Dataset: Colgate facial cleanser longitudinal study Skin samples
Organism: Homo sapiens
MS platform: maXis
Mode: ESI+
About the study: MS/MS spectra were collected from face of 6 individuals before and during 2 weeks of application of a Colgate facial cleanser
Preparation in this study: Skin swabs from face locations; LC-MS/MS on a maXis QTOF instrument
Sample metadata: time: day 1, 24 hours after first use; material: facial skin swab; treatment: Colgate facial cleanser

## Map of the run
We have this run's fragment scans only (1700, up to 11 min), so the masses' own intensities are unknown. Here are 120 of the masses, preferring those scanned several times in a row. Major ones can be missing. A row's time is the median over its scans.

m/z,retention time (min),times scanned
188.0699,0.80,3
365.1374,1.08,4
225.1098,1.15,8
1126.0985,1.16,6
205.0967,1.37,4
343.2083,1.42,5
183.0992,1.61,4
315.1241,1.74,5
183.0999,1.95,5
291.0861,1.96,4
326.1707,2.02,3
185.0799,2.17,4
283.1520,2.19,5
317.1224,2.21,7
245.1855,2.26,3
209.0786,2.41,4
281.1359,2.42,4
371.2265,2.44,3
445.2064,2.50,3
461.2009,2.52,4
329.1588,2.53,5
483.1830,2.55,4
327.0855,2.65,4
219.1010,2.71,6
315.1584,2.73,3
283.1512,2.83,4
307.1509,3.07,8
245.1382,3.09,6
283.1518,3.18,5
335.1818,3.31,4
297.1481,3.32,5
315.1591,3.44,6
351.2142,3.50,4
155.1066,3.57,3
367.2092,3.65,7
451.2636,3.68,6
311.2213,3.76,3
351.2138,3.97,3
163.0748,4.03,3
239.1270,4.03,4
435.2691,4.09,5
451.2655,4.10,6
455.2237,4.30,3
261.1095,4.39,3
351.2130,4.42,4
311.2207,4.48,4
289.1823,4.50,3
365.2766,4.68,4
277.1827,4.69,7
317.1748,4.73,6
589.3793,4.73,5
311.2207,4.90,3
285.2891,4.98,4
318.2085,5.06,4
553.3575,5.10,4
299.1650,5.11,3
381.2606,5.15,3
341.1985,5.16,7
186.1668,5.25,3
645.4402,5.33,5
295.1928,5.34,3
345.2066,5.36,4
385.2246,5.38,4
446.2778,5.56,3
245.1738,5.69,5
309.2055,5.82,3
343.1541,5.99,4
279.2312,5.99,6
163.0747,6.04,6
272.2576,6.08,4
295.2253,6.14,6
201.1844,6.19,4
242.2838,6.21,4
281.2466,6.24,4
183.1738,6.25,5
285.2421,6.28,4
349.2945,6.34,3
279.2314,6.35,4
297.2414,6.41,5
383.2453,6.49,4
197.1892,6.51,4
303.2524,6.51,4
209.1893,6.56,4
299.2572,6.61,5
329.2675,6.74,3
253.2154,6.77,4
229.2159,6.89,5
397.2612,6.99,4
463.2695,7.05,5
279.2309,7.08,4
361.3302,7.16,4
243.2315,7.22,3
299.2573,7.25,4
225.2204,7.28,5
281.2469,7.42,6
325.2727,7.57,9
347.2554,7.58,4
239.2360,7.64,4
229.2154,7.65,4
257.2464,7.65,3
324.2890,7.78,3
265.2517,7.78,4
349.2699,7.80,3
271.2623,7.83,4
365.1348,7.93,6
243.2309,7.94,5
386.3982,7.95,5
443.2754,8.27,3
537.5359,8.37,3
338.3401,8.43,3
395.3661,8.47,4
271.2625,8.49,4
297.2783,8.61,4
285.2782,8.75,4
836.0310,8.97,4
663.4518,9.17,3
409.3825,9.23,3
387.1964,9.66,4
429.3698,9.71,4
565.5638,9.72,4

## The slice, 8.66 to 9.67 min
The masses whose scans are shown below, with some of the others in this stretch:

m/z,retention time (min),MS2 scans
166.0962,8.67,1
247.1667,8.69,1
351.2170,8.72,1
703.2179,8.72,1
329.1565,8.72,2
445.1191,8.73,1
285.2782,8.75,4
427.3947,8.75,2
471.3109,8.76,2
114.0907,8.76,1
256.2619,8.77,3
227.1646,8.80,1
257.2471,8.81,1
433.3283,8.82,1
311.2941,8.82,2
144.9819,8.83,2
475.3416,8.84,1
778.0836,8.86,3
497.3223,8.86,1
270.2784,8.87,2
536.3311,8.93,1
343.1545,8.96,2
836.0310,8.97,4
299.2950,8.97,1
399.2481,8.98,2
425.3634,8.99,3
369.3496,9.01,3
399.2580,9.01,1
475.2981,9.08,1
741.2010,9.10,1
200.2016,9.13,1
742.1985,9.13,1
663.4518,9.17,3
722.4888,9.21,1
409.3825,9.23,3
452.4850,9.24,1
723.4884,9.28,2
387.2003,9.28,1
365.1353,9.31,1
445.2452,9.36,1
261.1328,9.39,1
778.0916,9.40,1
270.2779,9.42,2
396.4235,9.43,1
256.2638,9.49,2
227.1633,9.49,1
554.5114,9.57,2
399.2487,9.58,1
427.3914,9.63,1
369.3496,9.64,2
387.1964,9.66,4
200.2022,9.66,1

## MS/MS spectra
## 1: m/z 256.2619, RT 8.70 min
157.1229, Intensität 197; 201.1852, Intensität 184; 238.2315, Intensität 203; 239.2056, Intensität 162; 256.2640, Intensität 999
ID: Tentative composition C16H34NO+.

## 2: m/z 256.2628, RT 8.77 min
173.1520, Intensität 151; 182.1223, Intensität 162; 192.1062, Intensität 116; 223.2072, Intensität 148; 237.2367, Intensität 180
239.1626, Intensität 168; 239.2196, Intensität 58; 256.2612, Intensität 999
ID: Tentative composition C16H34NO+.

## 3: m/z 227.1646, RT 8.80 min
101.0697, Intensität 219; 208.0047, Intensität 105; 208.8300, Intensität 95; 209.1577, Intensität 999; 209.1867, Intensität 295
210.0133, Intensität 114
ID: Tentative composition C13H23O3+. A better scan would help confirm this.

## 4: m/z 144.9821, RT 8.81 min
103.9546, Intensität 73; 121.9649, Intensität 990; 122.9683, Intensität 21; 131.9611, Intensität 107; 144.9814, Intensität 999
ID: Reads as inorganic or metal-containing ion.

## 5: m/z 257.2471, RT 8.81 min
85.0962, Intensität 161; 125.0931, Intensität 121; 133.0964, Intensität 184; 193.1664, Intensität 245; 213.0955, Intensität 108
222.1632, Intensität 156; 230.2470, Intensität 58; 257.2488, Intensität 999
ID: Tentative composition C16H33O2+. May be an in-source fragment.

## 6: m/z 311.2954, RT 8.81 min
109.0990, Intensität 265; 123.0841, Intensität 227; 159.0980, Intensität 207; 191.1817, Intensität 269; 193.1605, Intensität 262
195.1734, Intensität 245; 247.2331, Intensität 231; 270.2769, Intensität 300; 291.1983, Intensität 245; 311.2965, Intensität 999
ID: The ion is C20H39O2+. A better scan would help confirm this.

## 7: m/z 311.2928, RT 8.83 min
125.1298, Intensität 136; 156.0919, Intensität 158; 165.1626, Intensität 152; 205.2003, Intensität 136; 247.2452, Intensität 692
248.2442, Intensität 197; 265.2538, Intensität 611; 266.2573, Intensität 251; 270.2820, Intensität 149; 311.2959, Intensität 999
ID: The ion is C20H39O2+. Some main peaks are unassigned, so the spectrum may be mixed.

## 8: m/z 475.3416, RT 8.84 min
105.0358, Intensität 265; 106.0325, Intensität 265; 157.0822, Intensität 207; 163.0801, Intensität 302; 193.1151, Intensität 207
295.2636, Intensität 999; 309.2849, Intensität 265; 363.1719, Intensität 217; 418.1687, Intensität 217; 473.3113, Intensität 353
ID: Tentative composition C29H47O5+. A better scan would help confirm this. Some main peaks are unassigned, so the spectrum may be mixed.

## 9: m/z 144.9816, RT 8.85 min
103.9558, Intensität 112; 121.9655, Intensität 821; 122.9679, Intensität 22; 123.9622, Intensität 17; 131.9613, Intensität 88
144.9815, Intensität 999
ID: Reads as inorganic or metal-containing ion.

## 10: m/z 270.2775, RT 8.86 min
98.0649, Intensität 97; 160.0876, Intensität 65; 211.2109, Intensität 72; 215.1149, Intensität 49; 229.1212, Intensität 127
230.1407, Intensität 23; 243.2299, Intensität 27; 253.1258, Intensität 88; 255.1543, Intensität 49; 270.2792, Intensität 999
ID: The ion is C17H36NO+. A better scan would help confirm this.

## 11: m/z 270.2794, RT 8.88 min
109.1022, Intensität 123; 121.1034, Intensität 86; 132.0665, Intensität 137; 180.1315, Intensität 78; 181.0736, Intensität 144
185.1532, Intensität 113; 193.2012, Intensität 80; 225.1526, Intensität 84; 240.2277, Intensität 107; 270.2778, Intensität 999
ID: Tentative composition C17H36NO+. A better scan would help confirm this.

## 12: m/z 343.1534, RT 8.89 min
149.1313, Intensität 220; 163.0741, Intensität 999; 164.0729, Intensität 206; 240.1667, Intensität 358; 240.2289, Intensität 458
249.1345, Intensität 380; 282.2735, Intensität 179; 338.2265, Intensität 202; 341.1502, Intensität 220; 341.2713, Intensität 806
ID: Tentative composition C20H23O5+. Some main peaks are unassigned, so the spectrum may be mixed.

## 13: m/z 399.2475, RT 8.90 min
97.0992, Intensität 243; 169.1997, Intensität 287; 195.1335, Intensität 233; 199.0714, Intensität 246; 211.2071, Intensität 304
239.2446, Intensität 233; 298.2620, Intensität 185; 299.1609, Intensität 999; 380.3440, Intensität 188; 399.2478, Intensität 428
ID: Tentative composition C18H40O7P+. A better scan would help confirm this.

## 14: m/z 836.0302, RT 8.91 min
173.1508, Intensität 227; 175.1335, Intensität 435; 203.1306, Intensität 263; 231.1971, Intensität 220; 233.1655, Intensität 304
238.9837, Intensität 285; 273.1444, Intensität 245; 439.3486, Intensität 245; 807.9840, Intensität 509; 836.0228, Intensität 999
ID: No confident formula. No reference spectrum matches.

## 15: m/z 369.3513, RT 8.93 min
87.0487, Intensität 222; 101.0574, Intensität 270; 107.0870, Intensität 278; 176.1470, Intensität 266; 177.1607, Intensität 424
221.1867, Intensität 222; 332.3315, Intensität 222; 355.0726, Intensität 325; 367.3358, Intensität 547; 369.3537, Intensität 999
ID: Tentative composition C27H45+. A better scan would help confirm this.

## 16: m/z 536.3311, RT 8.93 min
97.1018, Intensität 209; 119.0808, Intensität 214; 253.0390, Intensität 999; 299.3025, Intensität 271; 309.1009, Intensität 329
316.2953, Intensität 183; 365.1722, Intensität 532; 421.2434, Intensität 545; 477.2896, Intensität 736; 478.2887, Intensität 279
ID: Fragments with one fitting formula: 119.0808 C4H11N2O2+, 97.1018 C7H13+. No confident formula. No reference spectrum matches.

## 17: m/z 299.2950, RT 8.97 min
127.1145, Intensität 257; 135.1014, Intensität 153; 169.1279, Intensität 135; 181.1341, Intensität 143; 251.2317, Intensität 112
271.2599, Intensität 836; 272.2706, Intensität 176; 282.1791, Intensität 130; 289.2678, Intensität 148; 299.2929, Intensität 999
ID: Tentative composition C19H39O2+. Some main peaks are unassigned, so the spectrum may be mixed.

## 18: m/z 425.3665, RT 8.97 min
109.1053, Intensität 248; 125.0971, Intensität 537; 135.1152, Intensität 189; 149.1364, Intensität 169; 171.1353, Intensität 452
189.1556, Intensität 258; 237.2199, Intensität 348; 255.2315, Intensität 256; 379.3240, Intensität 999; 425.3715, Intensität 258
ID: Mass differences fit C2H6O to 379.3240. Fragments with one fitting formula: 125.0971 C8H13O+. No confident formula. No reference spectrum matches.

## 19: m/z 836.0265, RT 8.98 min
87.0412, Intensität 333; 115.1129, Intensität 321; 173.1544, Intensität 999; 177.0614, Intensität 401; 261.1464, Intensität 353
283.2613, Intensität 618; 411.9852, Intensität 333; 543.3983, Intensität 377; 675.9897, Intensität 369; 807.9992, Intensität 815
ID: Mass differences fit C2H4 to 807.9992. Fragments with one fitting formula: 173.1544 C10H21O2+. No confident formula. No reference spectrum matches.

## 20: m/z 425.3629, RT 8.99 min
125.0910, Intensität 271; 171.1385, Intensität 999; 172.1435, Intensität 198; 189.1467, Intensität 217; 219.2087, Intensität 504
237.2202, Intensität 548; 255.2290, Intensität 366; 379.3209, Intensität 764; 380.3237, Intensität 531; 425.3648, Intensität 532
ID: Tentative composition C26H49O4+.
Peak assignments: 425.3648 = precursor | 379.3209 = C24H43O3+ (loss of C2H6O) | 237.2202 = C16H29O+ (loss of C10H20O3) | 219.2087 = C16H27+ | 189.1467 = C10H21O3+ | 171.1385 = C10H19O2+

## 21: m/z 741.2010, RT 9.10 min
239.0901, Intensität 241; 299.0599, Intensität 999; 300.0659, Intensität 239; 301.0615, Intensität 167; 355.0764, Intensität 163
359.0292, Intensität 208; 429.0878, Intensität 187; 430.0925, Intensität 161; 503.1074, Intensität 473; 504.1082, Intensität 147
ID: Reads as siloxane background ion. A better scan would help confirm this.

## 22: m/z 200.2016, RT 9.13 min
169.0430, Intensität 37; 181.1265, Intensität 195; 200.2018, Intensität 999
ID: The ion is C12H26NO+. A better scan would help confirm this.

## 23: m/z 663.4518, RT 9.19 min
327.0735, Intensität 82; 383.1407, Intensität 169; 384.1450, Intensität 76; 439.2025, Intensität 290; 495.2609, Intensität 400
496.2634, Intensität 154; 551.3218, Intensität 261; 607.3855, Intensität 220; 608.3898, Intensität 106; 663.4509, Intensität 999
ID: Likely Tris(2,4-di-tert-butylphenyl)phosphate, CC(C)(C)c1ccc(OP(=O)(Oc2ccc(C(C)(C)C)cc2C(C)(C)C)Oc2ccc(C(C)(C)C)cc2C(C)(C)C)c(C(C)(C)C)c1 (C42H63O4P, [M+H]+).

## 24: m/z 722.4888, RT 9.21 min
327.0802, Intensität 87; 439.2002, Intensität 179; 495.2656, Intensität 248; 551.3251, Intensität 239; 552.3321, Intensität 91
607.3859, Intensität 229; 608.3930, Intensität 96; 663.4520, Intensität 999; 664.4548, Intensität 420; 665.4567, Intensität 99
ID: Tentative composition C44H69NO5P+.
Peak assignments: 663.4520 = C42H64O4P+ (loss of C2H5NO) | 607.3859 = C38H56O4P+ (loss of C6H13NO) | 551.3251 = C34H48O4P+ (loss of C10H21NO) | 495.2656 = C30H40O4P+ | 439.2002 = C26H32O4P+

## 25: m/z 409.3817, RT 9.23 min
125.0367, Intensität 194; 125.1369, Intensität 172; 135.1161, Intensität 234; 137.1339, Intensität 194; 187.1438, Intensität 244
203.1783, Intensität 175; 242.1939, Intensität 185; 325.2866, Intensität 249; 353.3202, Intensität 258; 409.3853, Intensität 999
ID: Tentative composition C30H49+.

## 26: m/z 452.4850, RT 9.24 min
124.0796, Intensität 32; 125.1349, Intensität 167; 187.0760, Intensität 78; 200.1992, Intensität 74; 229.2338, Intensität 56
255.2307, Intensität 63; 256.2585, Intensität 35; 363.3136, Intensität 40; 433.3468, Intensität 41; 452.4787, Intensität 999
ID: Tentative composition C30H62NO+. A better scan would help confirm this.

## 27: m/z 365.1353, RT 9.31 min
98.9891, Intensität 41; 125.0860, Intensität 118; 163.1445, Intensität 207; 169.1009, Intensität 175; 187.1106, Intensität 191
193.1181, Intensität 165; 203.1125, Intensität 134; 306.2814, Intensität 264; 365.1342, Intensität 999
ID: Tentative composition C20H22NaO5+. This ion alone may not settle the call.

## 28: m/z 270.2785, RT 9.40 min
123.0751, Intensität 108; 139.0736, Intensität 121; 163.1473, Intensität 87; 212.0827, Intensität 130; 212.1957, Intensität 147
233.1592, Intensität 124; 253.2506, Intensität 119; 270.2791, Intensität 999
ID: Tentative composition C17H36NO+.

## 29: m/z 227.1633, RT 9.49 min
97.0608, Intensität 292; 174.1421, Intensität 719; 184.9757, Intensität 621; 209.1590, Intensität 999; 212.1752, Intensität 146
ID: The ion is C13H23O3+. A better scan would help confirm this. Some main peaks are unassigned, so the spectrum may be mixed.

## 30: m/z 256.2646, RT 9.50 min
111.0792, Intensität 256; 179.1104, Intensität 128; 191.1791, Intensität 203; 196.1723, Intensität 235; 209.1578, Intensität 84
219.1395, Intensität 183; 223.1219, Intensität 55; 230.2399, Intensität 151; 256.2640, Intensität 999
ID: Tentative composition C16H34NO+. A better scan would help confirm this.

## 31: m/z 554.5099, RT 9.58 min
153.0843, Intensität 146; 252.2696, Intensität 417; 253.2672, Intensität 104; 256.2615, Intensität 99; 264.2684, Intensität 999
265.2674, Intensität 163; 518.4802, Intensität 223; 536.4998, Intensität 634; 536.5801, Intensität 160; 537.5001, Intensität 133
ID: Probably Cer 34:1;O3, C34H67NO4, as [M+H]+.
Peak assignments: 536.4998 = C34H66NO3+ (loss of H2O) | 264.2684 = C18H34N+ | 256.2615 = C16H34NO+ | 252.2696 = C17H34N+

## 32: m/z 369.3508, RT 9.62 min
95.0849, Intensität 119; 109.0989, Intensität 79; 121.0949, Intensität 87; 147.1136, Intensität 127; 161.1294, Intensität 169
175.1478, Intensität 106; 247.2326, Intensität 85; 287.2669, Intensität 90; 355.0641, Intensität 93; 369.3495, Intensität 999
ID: Tentative composition C27H45+.

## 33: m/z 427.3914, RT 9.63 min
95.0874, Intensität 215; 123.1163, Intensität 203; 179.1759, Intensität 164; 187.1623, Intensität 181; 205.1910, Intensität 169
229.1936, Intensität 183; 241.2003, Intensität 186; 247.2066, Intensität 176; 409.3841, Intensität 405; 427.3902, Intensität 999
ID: The ion is C30H51O+.

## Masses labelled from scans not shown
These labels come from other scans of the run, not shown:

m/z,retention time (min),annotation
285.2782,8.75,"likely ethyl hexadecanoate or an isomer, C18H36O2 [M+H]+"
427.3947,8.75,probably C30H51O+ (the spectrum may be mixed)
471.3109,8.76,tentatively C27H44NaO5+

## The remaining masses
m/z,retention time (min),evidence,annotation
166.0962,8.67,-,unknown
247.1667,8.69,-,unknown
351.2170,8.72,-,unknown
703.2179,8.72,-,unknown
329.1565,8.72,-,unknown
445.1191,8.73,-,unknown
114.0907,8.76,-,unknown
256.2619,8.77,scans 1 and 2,tentatively C16H34NO+
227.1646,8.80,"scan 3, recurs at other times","tentatively C13H23O3+ (perhaps background, or a peak's tail)"
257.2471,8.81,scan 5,tentatively C16H33O2+
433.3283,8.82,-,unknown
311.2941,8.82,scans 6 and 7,probably C20H39O2+
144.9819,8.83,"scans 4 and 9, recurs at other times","probably an inorganic or metal-containing ion (perhaps background, or a peak's tail)"
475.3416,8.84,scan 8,tentatively C29H47O5+ (the spectrum may be mixed)
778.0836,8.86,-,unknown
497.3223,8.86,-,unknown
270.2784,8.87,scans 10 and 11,probably C17H36NO+
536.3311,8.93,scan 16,unknown
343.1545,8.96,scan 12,tentatively C20H23O5+ (the spectrum may be mixed)
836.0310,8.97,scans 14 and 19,unknown
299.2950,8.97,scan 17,tentatively C19H39O2+ (the spectrum may be mixed)
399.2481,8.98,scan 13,tentatively C18H40O7P+
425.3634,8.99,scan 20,tentatively C26H49O4+
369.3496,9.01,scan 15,tentatively C27H45+
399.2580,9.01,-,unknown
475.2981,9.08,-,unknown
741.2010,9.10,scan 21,probably a siloxane background ion
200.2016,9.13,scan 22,probably C12H26NO+
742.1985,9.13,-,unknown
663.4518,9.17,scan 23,"likely Tris(2,4-di-tert-butylphenyl)phosphate, C42H63O4P [M+H]+, usually a lab contaminant"
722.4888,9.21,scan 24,tentatively C44H69NO5P+
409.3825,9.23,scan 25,tentatively C30H49+
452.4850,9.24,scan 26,tentatively C30H62NO+
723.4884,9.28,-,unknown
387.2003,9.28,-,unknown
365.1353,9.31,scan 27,tentatively C20H22NaO5+
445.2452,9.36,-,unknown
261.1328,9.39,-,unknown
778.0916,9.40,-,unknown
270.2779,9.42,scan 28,tentatively C17H36NO+
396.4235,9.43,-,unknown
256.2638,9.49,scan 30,tentatively C16H34NO+
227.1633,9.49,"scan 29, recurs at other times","probably C13H23O3+ (the spectrum may be mixed) (perhaps background, or a peak's tail)"
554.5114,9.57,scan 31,"likely Cer 34:1;O3, C34H67NO4 [M+H]+"
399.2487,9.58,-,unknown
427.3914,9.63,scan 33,probably C30H51O+
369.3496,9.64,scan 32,tentatively C27H45+
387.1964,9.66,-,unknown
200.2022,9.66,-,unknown